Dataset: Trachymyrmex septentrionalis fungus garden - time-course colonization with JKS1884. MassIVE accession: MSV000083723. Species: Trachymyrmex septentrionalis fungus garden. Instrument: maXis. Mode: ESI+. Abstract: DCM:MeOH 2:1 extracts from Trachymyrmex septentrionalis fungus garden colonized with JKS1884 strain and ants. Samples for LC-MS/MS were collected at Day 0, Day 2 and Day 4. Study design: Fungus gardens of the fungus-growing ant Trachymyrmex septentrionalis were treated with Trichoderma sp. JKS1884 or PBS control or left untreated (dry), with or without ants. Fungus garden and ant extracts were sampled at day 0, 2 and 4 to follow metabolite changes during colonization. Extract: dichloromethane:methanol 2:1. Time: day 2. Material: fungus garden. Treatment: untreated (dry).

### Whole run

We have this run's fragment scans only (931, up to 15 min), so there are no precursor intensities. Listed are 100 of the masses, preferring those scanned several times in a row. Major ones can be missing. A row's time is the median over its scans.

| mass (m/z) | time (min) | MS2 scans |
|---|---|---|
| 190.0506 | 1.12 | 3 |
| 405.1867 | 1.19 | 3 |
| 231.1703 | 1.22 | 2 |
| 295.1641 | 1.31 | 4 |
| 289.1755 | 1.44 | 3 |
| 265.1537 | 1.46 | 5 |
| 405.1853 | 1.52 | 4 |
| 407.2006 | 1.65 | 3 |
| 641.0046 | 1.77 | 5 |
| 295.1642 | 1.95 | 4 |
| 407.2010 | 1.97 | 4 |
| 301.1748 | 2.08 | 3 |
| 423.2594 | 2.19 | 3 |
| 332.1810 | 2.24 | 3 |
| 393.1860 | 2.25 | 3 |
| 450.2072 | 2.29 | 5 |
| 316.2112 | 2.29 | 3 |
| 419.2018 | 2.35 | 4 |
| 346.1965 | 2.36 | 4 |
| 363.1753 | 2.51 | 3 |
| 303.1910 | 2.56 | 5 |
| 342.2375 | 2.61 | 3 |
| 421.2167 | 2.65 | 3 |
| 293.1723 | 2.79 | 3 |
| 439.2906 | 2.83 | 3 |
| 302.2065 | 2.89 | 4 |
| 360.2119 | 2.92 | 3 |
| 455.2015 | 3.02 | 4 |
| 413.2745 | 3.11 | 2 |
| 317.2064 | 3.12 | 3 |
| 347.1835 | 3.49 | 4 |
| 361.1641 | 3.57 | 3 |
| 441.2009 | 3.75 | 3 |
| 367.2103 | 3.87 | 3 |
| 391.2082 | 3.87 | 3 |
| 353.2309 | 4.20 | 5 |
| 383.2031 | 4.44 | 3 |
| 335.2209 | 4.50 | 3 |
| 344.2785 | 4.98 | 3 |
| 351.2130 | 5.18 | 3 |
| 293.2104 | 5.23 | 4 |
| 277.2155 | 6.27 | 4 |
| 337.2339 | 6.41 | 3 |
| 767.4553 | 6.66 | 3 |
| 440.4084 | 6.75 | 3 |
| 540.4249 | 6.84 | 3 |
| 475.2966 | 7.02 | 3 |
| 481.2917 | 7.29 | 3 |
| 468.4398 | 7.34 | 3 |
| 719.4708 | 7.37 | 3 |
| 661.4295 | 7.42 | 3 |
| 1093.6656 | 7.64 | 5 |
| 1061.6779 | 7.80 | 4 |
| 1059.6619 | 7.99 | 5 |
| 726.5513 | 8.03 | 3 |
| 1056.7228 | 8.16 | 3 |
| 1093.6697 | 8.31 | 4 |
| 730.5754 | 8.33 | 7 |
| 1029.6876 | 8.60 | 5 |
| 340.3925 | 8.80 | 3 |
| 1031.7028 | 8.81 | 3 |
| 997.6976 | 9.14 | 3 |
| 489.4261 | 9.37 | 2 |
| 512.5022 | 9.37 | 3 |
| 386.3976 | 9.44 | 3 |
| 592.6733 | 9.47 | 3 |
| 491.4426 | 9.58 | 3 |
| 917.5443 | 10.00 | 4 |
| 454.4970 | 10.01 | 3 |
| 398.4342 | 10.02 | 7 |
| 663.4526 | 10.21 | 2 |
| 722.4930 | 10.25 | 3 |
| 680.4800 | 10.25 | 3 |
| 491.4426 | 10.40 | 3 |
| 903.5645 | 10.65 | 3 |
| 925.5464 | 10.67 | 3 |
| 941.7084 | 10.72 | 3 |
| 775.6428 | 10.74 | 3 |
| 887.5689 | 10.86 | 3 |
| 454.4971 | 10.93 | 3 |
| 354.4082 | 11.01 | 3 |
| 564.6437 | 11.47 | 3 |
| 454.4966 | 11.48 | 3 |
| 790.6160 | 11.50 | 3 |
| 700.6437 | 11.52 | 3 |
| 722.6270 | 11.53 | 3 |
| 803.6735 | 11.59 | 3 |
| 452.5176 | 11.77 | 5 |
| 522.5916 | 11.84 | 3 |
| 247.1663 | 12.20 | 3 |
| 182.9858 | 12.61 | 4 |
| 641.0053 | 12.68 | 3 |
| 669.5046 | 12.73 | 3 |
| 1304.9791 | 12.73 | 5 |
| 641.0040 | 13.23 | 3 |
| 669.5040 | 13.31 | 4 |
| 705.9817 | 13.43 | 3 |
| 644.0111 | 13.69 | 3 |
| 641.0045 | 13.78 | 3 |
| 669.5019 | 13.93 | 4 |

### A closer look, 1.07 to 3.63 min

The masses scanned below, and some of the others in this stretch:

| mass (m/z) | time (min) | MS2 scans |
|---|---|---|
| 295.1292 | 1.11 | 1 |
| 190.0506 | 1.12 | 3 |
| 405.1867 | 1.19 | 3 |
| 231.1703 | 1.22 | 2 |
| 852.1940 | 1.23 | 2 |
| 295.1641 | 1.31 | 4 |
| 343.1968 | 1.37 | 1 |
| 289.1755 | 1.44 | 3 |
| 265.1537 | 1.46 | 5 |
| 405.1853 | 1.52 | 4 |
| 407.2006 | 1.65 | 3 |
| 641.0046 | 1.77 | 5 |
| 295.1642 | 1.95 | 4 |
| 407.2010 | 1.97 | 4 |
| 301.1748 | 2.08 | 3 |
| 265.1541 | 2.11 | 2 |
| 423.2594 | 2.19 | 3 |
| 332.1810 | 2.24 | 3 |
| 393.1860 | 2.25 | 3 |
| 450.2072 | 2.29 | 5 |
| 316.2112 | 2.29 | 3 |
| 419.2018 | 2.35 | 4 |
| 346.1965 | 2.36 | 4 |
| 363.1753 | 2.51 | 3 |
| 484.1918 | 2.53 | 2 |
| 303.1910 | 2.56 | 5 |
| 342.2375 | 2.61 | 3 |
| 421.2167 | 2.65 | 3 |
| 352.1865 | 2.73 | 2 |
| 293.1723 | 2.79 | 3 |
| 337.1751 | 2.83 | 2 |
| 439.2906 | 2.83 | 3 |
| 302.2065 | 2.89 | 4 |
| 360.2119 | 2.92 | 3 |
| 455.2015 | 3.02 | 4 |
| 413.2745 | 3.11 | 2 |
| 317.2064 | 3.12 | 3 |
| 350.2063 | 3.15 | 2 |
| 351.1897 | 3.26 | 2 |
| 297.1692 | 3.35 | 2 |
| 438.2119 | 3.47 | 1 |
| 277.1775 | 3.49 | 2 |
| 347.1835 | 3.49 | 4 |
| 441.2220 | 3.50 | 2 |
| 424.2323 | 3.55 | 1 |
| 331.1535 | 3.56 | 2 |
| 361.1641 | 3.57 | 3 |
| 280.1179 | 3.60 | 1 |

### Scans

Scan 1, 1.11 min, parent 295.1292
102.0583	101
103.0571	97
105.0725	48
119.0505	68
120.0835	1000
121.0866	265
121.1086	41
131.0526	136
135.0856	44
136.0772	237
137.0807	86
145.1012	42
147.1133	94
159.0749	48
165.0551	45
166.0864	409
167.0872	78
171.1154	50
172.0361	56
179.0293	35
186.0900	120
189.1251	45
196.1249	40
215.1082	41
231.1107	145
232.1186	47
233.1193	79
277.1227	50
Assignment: Ion formula C14H19N2O5+; adduct and structure open. Some main peaks are unassigned, so the spectrum may be mixed.

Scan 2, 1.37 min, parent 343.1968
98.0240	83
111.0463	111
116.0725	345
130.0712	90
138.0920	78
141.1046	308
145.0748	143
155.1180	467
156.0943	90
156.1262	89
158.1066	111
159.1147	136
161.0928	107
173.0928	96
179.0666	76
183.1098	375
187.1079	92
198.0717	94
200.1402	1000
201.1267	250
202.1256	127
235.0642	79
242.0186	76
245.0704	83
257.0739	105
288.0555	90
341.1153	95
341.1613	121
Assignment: Fragments with one fitting formula: 161.0928 C6H13N2O3+, 98.0240 C4H4NO2+. No confident formula. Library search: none.

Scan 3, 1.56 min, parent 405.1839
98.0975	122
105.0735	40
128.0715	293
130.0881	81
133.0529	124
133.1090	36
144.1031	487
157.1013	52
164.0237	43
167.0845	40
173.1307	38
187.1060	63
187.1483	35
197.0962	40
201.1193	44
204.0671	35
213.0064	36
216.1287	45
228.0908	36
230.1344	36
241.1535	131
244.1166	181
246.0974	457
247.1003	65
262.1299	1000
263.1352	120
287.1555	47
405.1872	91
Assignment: Fragments with one fitting formula: 157.1013 C12H13+, 144.1031 C7H14NO2+, 98.0975 C6H12N+. No confident formula. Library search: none.

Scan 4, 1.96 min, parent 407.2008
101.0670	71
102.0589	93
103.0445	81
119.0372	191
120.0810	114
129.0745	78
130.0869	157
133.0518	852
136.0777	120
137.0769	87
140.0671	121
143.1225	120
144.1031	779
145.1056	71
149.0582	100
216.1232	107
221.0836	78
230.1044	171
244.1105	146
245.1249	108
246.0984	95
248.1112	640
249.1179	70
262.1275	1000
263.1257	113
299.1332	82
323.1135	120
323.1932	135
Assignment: Fragments with one fitting formula: 144.1031 C7H14NO2+, 120.0810 C8H10N+. No confident formula. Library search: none.

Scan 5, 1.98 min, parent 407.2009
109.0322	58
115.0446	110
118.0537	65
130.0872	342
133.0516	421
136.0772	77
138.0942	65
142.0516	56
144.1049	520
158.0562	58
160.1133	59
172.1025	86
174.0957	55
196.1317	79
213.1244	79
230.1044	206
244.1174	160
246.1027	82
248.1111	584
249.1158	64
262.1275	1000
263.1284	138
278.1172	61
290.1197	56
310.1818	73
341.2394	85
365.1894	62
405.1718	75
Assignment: Fragments with one fitting formula: 160.1133 C11H14N+, 142.0516 C6H8NO3+, 136.0772 C8H10NO+. No confident formula. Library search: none.

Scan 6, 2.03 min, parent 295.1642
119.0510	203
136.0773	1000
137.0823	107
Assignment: [M+H]+ of C15H22N2O4; a weak lead is H-Tyr-Ile-OH, CCC(C)C(NC(=O)C(N)Cc1ccc(O)cc1)C(=O)O or something close to it. Likely class: Carboxylic acids and derivatives. A better scan would help confirm this.
Fragment ions:
  136.0773 = C8H10NO+

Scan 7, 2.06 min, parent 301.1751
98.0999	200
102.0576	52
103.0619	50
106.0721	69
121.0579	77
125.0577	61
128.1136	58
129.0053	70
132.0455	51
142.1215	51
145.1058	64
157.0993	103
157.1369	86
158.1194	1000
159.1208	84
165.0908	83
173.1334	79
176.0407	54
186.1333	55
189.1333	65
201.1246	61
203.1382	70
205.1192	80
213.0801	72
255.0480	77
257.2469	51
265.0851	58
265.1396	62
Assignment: Tentative composition C14H25N2O5+. Likely class: Carboxylic acids and derivatives.
Fragment ions:
  132.0455 = C8H6NO+
  158.1194 = C8H16NO2+
  165.0908 = C10H13O2+
  173.1334 = C13H17+
  201.1246 = C9H17N2O3+
  205.1192 = C8H17N2O4+ (C6H8O lost)

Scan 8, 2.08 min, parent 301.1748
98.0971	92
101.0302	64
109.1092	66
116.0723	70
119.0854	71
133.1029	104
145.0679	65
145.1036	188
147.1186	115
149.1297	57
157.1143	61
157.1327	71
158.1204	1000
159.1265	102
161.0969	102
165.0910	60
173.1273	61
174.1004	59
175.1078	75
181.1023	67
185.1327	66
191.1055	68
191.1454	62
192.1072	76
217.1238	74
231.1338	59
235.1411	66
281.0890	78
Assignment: Fragments with one fitting formula: 147.1186 C11H15+, 133.1029 C10H13+, 119.0854 C9H11+, 116.0723 C5H10NO2+, 98.0971 C6H12N+. No confident formula. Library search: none.

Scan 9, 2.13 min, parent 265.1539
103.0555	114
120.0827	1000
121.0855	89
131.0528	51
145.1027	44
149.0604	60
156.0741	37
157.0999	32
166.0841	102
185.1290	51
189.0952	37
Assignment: Ion C14H21N2O3+, likely [M+H]+ of C14H20N2O3; structure open. Some main peaks are unassigned, so the spectrum may be mixed.

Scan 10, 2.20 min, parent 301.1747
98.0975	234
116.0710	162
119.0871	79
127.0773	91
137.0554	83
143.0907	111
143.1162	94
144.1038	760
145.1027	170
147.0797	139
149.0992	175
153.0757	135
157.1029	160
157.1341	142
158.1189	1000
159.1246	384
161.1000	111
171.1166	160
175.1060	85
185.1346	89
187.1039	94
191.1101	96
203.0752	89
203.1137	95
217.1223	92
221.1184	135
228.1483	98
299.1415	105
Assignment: Neutral losses: C8H13NO5 to 98.0975. Fragments with one fitting formula: 158.1189 C8H16NO2+, 157.1029 C12H13+, 145.1027 C11H13+, 144.1038 C7H14NO2+, 119.0871 C9H11+, 116.0710 C5H10NO2+, 98.0975 C6H12N+. No confident formula. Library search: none.

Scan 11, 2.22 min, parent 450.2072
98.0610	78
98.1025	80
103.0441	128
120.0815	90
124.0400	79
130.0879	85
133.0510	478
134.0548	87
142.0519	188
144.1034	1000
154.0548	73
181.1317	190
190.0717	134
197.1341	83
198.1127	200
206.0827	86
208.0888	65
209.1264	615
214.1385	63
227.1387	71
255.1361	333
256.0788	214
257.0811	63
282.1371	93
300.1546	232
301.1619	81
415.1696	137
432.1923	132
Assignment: Fragments with one fitting formula: 144.1034 C7H14NO2+, 130.0879 C6H12NO2+, 120.0815 C8H10N+, 98.0610 C5H8NO+. No confident formula. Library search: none.

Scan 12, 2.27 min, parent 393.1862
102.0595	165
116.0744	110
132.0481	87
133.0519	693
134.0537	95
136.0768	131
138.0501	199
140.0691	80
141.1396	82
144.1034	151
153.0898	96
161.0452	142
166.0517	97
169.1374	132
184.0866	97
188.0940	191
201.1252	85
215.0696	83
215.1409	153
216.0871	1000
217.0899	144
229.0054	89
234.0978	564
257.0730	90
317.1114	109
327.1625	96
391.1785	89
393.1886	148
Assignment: Fragments with one fitting formula: 144.1034 C7H14NO2+, 141.1396 C8H17N2+, 136.0768 C8H10NO+. No confident formula. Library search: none.

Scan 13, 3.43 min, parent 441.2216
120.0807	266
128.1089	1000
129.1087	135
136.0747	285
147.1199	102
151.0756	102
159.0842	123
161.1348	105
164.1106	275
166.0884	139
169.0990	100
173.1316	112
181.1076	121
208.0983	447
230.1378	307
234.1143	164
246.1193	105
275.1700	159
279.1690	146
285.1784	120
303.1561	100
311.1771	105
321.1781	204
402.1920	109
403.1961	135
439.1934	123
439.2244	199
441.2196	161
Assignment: Fragments with one fitting formula: 120.0807 C8H10N+. No confident formula. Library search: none.

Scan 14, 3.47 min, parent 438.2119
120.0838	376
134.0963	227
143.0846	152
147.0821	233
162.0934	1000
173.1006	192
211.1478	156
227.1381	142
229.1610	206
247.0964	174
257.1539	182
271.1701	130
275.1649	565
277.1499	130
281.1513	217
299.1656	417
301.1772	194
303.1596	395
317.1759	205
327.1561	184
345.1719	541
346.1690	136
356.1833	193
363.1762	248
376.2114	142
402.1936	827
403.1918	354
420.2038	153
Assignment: Ion formula C22H32NO8+; adduct and structure open. A better scan would help confirm this.
Fragment ions:
  147.0821 = C10H11O+
  211.1478 = C16H19+
  229.1610 = C16H21O+
  247.0964 = C14H15O4+
  257.1539 = C17H21O2+
  271.1701 = C18H23O2+
  275.1649 = C17H23O3+
  299.1656 = C19H23O3+
  303.1596 = C18H23O4+
  317.1759 = C19H25O4+
  345.1719 = C20H25O5+ (C2H7NO3 lost)
  346.1690 = C19H24NO5+ (C3H8O3 lost)
  356.1833 = C18H28O7+•
  402.1936 = C22H28NO6+ (2 H2O lost)
  420.2038 = C22H30NO7+ (H2O lost)

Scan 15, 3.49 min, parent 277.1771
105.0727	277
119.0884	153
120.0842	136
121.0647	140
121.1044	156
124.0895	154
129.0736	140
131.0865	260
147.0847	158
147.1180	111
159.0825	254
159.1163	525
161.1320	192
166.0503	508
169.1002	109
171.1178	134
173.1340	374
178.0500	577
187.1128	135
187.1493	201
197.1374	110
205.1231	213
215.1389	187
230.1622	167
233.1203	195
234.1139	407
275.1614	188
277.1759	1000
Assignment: No confident formula. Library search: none.

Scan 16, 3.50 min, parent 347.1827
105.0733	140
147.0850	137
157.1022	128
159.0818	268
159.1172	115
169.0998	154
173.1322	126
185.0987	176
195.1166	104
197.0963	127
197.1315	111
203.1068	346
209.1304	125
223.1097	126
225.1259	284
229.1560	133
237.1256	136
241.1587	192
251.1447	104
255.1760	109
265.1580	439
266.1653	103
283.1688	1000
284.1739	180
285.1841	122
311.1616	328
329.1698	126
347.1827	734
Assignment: Neutral losses: CH2O2 + H2O to 283.1688. Fragments with one fitting formula: 159.1172 C12H15+, 157.1022 C12H13+. No confident formula. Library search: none.

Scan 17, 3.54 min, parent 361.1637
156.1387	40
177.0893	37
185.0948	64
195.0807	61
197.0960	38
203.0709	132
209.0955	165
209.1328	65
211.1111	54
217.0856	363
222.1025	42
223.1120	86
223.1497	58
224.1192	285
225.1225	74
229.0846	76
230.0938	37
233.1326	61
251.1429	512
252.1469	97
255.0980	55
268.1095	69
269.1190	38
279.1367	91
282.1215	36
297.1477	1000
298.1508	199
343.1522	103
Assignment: Ion formula C20H25O6+; adduct and structure open. A better scan would help confirm this.

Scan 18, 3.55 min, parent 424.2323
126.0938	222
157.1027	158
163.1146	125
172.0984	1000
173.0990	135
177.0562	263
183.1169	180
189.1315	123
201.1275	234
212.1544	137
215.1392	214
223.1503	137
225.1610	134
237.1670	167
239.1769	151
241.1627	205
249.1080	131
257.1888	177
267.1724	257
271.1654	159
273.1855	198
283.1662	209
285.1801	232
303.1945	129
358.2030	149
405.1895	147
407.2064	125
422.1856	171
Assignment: Tentative composition C22H34NO7+.

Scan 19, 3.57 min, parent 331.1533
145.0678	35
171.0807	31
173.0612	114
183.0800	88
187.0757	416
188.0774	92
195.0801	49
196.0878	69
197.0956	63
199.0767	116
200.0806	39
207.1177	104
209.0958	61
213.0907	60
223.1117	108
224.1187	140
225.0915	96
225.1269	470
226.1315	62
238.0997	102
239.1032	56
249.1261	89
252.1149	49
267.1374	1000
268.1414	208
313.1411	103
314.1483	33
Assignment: Ion formula C19H23O5+; adduct and structure open. A better scan would help confirm this.

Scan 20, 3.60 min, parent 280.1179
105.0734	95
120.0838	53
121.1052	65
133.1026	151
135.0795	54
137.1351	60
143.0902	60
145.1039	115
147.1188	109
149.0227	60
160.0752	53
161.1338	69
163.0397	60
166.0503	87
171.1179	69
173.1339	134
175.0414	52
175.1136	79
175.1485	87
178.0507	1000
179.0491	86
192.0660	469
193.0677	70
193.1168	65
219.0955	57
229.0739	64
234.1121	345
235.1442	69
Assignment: Ion C14H18NO5+, likely [M+H]+ of C14H17NO5; structure open.
Fragment ions:
  133.1026 = C10H13+
  161.1338 = C12H17+
  163.0397 = C9H7O3+
  166.0503 = C8H8NO3+
  171.1179 = C13H15+
  173.1339 = C13H17+
  175.1136 = C12H15O+
  178.0507 = C9H8NO3+
  179.0491 = C13H7O+
  192.0660 = C10H10NO3+ (C4H8O2 lost)

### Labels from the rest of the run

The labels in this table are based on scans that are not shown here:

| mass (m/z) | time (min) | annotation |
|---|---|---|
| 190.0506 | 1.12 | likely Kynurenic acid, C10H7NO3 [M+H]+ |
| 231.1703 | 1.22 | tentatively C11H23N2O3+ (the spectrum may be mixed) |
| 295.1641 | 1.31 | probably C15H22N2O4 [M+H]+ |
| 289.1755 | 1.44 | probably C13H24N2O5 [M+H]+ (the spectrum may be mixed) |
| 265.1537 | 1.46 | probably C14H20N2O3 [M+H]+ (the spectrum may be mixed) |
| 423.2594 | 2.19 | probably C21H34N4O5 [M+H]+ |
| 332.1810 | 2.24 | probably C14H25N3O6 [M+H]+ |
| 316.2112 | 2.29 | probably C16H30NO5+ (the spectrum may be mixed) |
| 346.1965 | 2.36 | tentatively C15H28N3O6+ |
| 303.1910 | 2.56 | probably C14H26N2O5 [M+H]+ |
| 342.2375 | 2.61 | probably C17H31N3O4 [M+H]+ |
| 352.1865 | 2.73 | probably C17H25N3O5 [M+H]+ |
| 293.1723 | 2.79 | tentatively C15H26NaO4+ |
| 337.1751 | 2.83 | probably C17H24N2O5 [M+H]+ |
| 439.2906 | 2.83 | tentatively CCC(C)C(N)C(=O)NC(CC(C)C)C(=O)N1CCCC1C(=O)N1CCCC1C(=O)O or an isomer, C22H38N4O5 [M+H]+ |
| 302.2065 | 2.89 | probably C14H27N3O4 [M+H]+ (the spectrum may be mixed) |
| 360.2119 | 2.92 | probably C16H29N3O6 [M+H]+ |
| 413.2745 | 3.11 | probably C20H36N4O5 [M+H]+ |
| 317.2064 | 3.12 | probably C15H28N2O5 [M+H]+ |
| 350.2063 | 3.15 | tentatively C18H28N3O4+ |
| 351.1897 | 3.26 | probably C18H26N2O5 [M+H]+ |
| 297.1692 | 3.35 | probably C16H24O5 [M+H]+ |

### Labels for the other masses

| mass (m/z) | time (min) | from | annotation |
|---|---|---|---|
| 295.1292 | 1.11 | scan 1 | probably C14H19N2O5+ (the spectrum may be mixed) |
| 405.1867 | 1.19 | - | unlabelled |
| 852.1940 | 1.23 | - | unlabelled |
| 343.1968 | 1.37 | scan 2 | unlabelled |
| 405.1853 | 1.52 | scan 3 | unlabelled |
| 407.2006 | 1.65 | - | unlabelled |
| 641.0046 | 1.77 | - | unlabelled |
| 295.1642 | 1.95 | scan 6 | tentatively H-Tyr-Ile-OH or an isomer, C15H22N2O4 [M+H]+ |
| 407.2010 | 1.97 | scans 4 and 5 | unlabelled |
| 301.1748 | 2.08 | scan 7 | tentatively C14H25N2O5+ |
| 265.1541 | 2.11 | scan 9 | probably C14H20N2O3 [M+H]+ (the spectrum may be mixed) |
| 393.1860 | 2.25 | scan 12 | unlabelled |
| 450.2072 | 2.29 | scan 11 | unlabelled |
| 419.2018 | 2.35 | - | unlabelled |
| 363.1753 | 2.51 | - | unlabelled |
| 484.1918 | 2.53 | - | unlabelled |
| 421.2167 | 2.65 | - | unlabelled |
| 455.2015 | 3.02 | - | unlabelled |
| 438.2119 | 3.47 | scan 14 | probably C22H32NO8+ |
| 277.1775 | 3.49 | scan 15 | unlabelled |
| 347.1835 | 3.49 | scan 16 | unlabelled |
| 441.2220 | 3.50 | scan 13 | unlabelled |
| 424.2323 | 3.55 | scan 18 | tentatively C22H34NO7+ |
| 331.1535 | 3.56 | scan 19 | probably C19H23O5+ |
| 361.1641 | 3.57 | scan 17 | probably C20H25O6+ |
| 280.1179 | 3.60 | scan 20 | probably C14H17NO5 [M+H]+ |